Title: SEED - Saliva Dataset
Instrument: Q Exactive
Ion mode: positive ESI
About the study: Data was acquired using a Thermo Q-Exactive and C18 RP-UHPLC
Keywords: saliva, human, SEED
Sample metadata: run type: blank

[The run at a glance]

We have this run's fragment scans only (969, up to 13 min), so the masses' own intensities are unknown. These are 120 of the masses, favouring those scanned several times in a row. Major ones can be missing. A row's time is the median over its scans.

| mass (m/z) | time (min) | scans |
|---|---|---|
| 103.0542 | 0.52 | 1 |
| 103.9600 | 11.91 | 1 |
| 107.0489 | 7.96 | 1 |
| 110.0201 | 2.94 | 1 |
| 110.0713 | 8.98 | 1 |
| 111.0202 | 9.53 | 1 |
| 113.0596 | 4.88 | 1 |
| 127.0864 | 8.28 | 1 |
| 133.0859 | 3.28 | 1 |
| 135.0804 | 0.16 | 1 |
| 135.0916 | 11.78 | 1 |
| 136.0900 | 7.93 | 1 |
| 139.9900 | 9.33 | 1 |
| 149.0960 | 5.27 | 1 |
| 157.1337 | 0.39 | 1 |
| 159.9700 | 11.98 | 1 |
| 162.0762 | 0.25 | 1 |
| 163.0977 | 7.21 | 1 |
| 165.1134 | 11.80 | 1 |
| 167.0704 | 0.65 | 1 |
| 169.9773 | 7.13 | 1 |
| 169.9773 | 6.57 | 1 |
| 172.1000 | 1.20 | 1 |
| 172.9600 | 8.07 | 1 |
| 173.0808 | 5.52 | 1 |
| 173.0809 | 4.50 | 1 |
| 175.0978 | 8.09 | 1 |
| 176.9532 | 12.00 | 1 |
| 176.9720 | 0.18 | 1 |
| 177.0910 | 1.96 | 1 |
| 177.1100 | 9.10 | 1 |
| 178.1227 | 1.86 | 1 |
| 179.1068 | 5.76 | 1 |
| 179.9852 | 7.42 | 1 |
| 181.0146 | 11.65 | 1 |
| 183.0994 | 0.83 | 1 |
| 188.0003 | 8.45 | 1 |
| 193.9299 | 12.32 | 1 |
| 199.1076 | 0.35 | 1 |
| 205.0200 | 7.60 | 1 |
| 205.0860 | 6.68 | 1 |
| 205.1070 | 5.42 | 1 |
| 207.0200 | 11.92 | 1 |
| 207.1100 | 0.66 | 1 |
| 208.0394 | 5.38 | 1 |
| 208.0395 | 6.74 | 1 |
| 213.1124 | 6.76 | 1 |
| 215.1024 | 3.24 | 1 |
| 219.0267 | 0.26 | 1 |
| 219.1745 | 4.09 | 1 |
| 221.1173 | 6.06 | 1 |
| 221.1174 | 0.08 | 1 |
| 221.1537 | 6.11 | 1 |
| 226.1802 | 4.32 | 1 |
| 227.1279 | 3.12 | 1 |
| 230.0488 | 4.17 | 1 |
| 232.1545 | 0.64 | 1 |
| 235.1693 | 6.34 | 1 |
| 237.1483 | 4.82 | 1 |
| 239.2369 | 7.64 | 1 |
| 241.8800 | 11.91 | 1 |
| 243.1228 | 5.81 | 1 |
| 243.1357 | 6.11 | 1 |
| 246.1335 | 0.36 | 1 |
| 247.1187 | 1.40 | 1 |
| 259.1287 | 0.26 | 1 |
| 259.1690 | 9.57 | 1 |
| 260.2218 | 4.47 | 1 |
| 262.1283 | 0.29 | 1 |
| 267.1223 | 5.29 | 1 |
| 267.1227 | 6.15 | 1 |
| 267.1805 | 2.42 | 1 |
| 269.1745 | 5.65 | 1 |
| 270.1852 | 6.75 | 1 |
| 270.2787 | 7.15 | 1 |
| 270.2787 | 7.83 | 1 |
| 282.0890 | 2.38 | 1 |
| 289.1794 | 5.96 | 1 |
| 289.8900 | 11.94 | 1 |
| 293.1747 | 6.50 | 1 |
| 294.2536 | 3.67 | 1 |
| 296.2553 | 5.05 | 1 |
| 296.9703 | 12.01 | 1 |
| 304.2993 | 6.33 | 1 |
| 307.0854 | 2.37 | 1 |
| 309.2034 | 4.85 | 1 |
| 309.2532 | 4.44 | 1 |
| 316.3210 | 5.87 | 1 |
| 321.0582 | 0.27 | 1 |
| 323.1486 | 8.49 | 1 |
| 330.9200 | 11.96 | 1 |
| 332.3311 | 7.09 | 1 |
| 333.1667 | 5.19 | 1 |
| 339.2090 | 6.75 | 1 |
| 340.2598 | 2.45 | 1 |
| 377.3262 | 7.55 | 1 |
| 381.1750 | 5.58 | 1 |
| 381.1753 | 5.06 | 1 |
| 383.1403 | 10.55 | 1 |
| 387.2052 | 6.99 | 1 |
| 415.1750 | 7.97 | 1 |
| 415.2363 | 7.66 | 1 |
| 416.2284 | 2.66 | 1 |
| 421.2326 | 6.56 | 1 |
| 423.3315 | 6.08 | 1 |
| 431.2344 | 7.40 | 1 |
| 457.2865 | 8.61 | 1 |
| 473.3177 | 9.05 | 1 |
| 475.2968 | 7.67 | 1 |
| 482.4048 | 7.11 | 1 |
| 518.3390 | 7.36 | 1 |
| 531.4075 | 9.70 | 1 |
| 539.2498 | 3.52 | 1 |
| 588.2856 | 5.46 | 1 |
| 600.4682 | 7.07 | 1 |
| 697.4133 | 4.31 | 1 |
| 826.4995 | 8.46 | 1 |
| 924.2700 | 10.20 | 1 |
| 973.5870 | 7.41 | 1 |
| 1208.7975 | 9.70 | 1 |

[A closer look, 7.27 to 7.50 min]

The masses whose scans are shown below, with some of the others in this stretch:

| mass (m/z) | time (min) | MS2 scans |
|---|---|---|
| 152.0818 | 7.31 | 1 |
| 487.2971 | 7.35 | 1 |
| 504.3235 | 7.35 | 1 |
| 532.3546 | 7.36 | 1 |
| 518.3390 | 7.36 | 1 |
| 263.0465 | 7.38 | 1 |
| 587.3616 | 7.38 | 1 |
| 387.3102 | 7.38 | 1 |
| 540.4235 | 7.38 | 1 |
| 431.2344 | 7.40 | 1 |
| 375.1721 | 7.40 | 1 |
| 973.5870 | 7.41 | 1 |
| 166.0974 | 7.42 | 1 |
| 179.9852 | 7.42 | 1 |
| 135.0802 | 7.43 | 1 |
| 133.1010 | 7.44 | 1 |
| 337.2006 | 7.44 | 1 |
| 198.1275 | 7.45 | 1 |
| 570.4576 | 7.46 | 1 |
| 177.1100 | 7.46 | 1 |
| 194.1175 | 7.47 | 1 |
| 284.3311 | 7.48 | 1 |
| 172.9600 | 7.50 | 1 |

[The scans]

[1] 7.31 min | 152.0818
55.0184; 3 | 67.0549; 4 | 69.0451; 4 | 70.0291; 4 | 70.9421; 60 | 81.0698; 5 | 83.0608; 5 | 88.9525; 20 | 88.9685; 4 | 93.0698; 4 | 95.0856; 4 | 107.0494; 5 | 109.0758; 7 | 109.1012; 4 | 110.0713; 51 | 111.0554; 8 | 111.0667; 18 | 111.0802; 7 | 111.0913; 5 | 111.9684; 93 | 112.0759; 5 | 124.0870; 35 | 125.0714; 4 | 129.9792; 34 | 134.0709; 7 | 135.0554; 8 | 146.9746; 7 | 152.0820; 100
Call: Tentative composition C7H10N3O+. A better scan would help confirm this.

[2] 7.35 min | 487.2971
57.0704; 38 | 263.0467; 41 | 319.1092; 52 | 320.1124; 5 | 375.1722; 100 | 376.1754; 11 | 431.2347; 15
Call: Tentatively CC(C)(C)c1cc2c(c(C(C)(C)C)c1)OP(=O)(O)Oc1c(cc(C(C)(C)C)cc1C(C)(C)C)C2 (C29H43O4P, [M+H]+). (p = 0.53).
Candidates for C29H43O4P [M+H]+, with the chance of each: CC(C)(C)c1cc2c(c(C(C)(C)C)c1)OP(=O)(O)Oc1c(cc(C(C)(C)C)cc1C(C)(C)C)C2 53%; CC(C)(C)c1ccc2c(C(C)(C)C)c1Cc1c(C(C)(C)C)ccc(c1C(C)(C)C)OP(=O)(O)O2 4%; COP1(=O)Oc2c(cc(C(C)(C)C)cc2C(C)(C)C)-c2cc(C(C)(C)C)cc(C(C)(C)C)c2O1 4%; CC(C)(C)c1cc2c(c(C(C)(C)C)c1)Cc1c(cc(C(C)(C)C)cc1C(C)(C)C)OP(=O)(O)O2 4%; other 35%
Assigned peaks: 57.0704: C4H9+; 263.0467: C13H12O4P+; 319.1092: C17H20O4P+; 375.1722: C21H28O4P+; 431.2347: C25H36O4P+ loss of C4H8

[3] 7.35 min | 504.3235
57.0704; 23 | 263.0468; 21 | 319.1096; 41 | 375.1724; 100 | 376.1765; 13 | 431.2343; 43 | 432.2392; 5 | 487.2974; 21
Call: Elutes with scan 2, and together they fit one molecule, C29H43O4P, as [M+H]+ there and [M+NH4]+ here. Tentatively CC(C)(C)c1cc2c(c(C(C)(C)C)c1)OP(=O)(O)Oc1c(cc(C(C)(C)C)cc1C(C)(C)C)C2 (C29H43O4P, [M+NH4]+). (p = 0.62).
Candidates for C29H43O4P [M+NH4]+, with the chance of each: CC(C)(C)c1cc2c(c(C(C)(C)C)c1)OP(=O)(O)Oc1c(cc(C(C)(C)C)cc1C(C)(C)C)C2 62%; other 38%
Assigned peaks: 57.0704: C4H9+; 263.0468: C13H12O4P+; 319.1096: C17H20O4P+; 375.1724: C21H28O4P+; 431.2343: C25H36O4P+ loss of C4H11N; 487.2974: C29H44O4P+ loss of NH3

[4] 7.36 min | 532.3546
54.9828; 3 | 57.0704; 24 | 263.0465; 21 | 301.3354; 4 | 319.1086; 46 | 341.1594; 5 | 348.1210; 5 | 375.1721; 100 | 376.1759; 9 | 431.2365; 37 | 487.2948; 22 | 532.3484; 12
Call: Tentative formulas, best first: C31H51NO4P+, score 0.73. If right, neutral C31H50NO4P, [M+H]+. If C31H51NO4P+: assigned ions: 431.2365 C25H36O4P+, 375.1721 C21H28O4P+, 319.1086 C17H20O4P+, 263.0465 C13H12O4P+, 57.0704 C4H9+. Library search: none.

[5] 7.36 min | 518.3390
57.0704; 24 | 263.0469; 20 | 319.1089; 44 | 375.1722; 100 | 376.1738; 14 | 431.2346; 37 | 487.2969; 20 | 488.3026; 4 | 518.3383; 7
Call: Neutral losses: CH5N to 487.2969. Low-mass fragments fit 57.0704 C4H9+. Tentative formulas, best first: C30H49NO4P+, score 0.35. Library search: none.

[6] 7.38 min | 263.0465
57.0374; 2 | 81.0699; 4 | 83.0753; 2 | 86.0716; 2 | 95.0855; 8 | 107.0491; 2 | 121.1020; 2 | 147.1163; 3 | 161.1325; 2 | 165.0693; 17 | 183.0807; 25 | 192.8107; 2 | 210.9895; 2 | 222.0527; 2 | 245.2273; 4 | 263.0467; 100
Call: Neutral losses: HPO3 to 183.0807, H3PO4 to 165.0693. Tentative formulas, best first: C13H12O4P+, score 0.83. If right, neutral C13H11O4P, [M+H]+. If C13H12O4P+: assigned ions: 183.0807 C13H11O+, 165.0693 C13H9+, 107.0491 C7H7O+. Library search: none.

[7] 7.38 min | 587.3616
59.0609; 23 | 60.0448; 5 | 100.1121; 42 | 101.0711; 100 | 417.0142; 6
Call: Low-mass fragments fit 101.0711 C4H9N2O+, 100.1121 C6H14N+, 59.0609 C2H7N2+. Formula: undetermined. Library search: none.

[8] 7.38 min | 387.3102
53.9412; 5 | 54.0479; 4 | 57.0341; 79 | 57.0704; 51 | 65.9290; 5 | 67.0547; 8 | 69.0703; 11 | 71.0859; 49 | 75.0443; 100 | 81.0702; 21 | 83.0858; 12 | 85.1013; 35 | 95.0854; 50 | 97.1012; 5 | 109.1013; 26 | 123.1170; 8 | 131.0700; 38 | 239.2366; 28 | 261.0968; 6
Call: Likely formula C22H42O5 ([M+H]+, ion C22H43O5+). (p = 0.85). Class: Glycerolipids.
Assigned peaks: 57.0341: C3H5O+; 57.0704: C4H9+; 67.0547: C5H7+; 69.0703: C5H9+; 71.0859: C5H11+; 75.0443: C3H7O2+; 81.0702: C6H9+; 83.0858: C6H11+; 85.1013: C6H13+; 95.0854: C7H11+; 97.1012: C7H13+; 109.1013: C8H13+; 123.1170: C9H15+; 131.0700: C6H11O3+; 239.2366: C16H31O+

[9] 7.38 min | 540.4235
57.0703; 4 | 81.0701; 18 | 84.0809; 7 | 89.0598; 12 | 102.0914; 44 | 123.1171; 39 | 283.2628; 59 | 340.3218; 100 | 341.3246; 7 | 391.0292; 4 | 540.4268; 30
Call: Likely formula C31H57NO6 ([M+H]+, ion C31H58NO6+). (p = 0.95). Class: Fatty Acyls.
Candidates for C31H57NO6 [M+H]+, with the chance of each: CCCCCCCCCCCCCCCC(=O)OCCN1C(C)(C)CC(OC(=O)CCC(=O)O)CC1(C)C (in silico) 23%; other 77%
Assigned peaks: 57.0703: C4H9+; 81.0701: C6H9+; 84.0809: C5H10N+; 102.0914: C5H12NO+; 123.1171: C9H15+; 283.2628: C18H35O2+; 340.3218: C21H42NO2+; 540.4268: C31H58NO6+ precursor

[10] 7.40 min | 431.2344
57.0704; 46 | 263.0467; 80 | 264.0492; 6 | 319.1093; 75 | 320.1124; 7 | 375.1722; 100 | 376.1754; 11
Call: Likely formula C25H35O4P ([M+H]+, ion C25H36O4P+). (p = 0.73). Class: Organic phosphoric acids and derivatives.
Assigned peaks: 57.0704: C4H9+; 263.0467: C13H12O4P+; 319.1093: C17H20O4P+; 375.1722: C21H28O4P+ loss of C4H8

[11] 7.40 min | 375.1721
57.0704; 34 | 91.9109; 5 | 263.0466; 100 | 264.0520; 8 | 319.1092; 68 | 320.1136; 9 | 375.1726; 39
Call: Tentative composition C21H28O4P+. (p = 0.70).
Candidates for C21H27O4P [M+H]+, with the chance of each: CC(C)(C)c1ccc2c(c1)Cc1cc(C(C)(C)C)ccc1OP(=O)(O)O2 18%; CC(C)(C)c1cc(CP2(=O)Oc3ccccc3O2)cc(C(C)(C)C)c1O 3%; other 79%
Assigned peaks: 57.0704: C4H9+; 263.0466: C13H12O4P+; 319.1092: C17H20O4P+ loss of C4H8; 375.1726: C21H28O4P+ precursor

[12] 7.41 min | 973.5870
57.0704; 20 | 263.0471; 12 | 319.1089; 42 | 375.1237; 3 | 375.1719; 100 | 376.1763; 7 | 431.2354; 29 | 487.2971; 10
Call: Elutes with scan 2, and together they fit one molecule, C29H43O4P, as [M+H]+ there and [2M+H]+ here. That would make the ion C58H87O8P2+.
Assigned peaks: 57.0704: C4H9+; 263.0471: C13H12O4P+; 319.1089: C17H20O4P+; 375.1719: C21H28O4P+

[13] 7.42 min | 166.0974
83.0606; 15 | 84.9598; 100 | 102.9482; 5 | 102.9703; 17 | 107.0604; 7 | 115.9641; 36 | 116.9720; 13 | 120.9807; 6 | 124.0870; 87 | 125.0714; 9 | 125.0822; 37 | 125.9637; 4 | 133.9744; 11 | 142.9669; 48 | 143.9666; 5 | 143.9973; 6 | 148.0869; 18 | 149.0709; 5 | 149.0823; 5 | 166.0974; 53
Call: Tentative composition C8H12N3O+.

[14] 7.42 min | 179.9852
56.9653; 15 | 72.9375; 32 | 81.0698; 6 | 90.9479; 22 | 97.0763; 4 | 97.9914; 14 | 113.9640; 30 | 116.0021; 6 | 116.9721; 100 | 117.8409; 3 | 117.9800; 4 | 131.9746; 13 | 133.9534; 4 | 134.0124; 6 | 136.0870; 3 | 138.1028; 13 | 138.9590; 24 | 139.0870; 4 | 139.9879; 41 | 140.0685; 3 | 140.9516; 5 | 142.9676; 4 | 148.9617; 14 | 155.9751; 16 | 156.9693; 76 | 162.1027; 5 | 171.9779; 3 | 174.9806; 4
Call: Likely iron adduct ion: FeC5H6N3O+. (p = 0.97)

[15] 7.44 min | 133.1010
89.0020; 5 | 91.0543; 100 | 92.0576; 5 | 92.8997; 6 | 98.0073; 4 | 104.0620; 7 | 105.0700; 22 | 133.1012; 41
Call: The ion is C10H13+. Possibly formed in the source. (p = 0.99).
Assigned peaks: 91.0543: C7H7+ loss of C3H6; 105.0700: C8H9+ loss of C2H4; 133.1012: C10H13+ precursor

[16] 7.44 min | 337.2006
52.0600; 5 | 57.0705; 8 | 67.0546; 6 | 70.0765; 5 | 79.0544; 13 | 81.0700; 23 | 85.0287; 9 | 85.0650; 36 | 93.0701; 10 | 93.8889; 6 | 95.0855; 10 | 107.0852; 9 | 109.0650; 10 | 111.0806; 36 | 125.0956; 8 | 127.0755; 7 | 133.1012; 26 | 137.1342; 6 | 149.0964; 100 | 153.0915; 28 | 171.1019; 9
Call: Likely formula C19H28O5 ([M+H]+, ion C19H29O5+). (p = 0.88).
Assigned peaks: 57.0705: C4H9+; 67.0546: C5H7+; 79.0544: C6H7+; 81.0700: C6H9+; 85.0287: C4H5O2+; 85.0650: C5H9O+; 93.0701: C7H9+; 95.0855: C7H11+; 107.0852: C8H11+; 109.0650: C7H9O+; 111.0806: C7H11O+; 125.0956: C8H13O+; 127.0755: C7H11O2+; 133.1012: C10H13+; 149.0964: C10H13O+; 153.0915: C9H13O2+; 171.1019: C9H15O3+

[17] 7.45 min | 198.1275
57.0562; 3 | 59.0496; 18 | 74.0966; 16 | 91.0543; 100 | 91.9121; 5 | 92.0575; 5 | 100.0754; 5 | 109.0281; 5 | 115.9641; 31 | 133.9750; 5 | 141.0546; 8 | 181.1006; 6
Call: The ion is C14H16N+. (p = 1.00). Class: Benzene and substituted derivatives.
Assigned peaks: 91.0543: C7H7+; 181.1006: C14H13+ loss of NH3

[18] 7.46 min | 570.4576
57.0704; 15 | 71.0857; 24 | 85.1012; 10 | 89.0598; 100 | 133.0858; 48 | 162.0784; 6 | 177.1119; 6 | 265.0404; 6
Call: [M+NH4]+ of C29H60O9; a weak lead is CCCCCCCCCCCCCOCCOCCOCCOCCOCCOCCOCCOCCO or something close to it. (p = 0.55). Class: Organooxygen compounds.
Assigned peaks: 57.0704: C4H9+; 71.0857: C5H11+; 85.1012: C6H13+; 89.0598: C4H9O2+; 133.0858: C6H13O3+; 177.1119: C8H17O4+

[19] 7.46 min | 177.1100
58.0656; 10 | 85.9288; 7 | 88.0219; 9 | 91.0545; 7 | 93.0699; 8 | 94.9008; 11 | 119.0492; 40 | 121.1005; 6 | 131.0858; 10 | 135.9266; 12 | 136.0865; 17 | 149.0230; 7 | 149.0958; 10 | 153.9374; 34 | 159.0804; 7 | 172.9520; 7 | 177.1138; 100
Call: Low-mass fragments fit 58.0656 C3H8N+. Formula: undetermined. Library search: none.

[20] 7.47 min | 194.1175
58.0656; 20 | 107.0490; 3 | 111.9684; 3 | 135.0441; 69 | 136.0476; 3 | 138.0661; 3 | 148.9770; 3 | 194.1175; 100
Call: Tentatively (4-carboxyphenyl)methyl-trimethylazanium, C[N+](C)(C)Cc1ccc(C(=O)O)cc1 (C11H16NO2, [M]+). (p = 0.58).
Candidates for C11H16NO2 [M]+, with the chance of each: (4-carboxyphenyl)methyl-trimethylazanium, C[N+](C)(C)Cc1ccc(C(=O)O)cc1 58%; (3-carboxyphenyl)methyl-trimethylazanium, C[N+](C)(C)Cc1cccc(C(=O)O)c1 6%; other 36%
Assigned peaks: 58.0656: C3H8N+; 107.0490: C7H7O+ loss of C4H9NO; 135.0441: C8H7O2+ loss of C3H9N; 194.1175: C11H16NO2+ precursor

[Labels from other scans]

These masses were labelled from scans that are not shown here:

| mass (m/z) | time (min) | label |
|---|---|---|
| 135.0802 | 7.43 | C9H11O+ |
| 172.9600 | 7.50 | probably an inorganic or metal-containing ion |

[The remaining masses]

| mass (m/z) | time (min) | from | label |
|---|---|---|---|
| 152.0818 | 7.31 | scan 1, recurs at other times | tentatively C7H10N3O+ (perhaps background, or a peak's tail) |
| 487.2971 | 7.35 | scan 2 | tentatively CC(C)(C)c1cc2c(c(C(C)(C)C)c1)OP(=O)(O)Oc1c(cc(C(C)(C)C)cc1C(C)(C)C)C2, C29H43O4P [M+H]+, usually a lab contaminant |
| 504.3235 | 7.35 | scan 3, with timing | probably [M+NH4]+ of the molecule that gives 487.2971 (C29H43O4P), usually a lab contaminant |
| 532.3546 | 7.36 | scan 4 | no label |
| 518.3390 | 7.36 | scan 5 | no label |
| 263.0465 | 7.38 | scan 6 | no label |
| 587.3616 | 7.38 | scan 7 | no label |
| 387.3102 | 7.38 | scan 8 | probably C22H42O5 [M+H]+ |
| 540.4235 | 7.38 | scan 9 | probably C31H57NO6 [M+H]+ |
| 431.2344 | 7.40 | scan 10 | probably C25H35O4P [M+H]+ |
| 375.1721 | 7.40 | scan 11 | tentatively C21H28O4P+ |
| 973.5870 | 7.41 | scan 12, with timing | probably [2M+H]+ of the molecule that gives 487.2971 (C29H43O4P), usually a lab contaminant |
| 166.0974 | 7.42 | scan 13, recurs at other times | tentatively C8H12N3O+ (perhaps background, or a peak's tail) |
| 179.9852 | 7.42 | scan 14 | probably an iron adduct ion |
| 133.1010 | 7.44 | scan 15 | C10H13+ |
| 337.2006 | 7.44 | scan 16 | probably C19H28O5 [M+H]+ |
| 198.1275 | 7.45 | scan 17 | C14H16N+ |
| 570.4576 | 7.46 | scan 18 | tentatively CCCCCCCCCCCCCOCCOCCOCCOCCOCCOCCOCCOCCO or an isomer, C29H60O9 [M+NH4]+, usually a lab contaminant |
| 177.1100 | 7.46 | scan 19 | no label |
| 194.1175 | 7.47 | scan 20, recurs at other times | tentatively (4-carboxyphenyl)methyl-trimethylazanium, C11H16NO2 [M]+, usually a lab contaminant (perhaps background, or a peak's tail) |
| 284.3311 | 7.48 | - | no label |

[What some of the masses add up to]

- At 7.35 min, 3 masses probably come from one molecule, tentatively CC(C)(C)c1cc2c(c(C(C)(C)C)c1)OP(=O)(O)Oc1c(cc(C(C)(C)C)cc1C(C)(C)C)C2 (C29H43O4P), usually a lab contaminant: 487.2971 [M+H]+, 504.3235 [M+NH4]+ and 973.5870 [2M+H]+.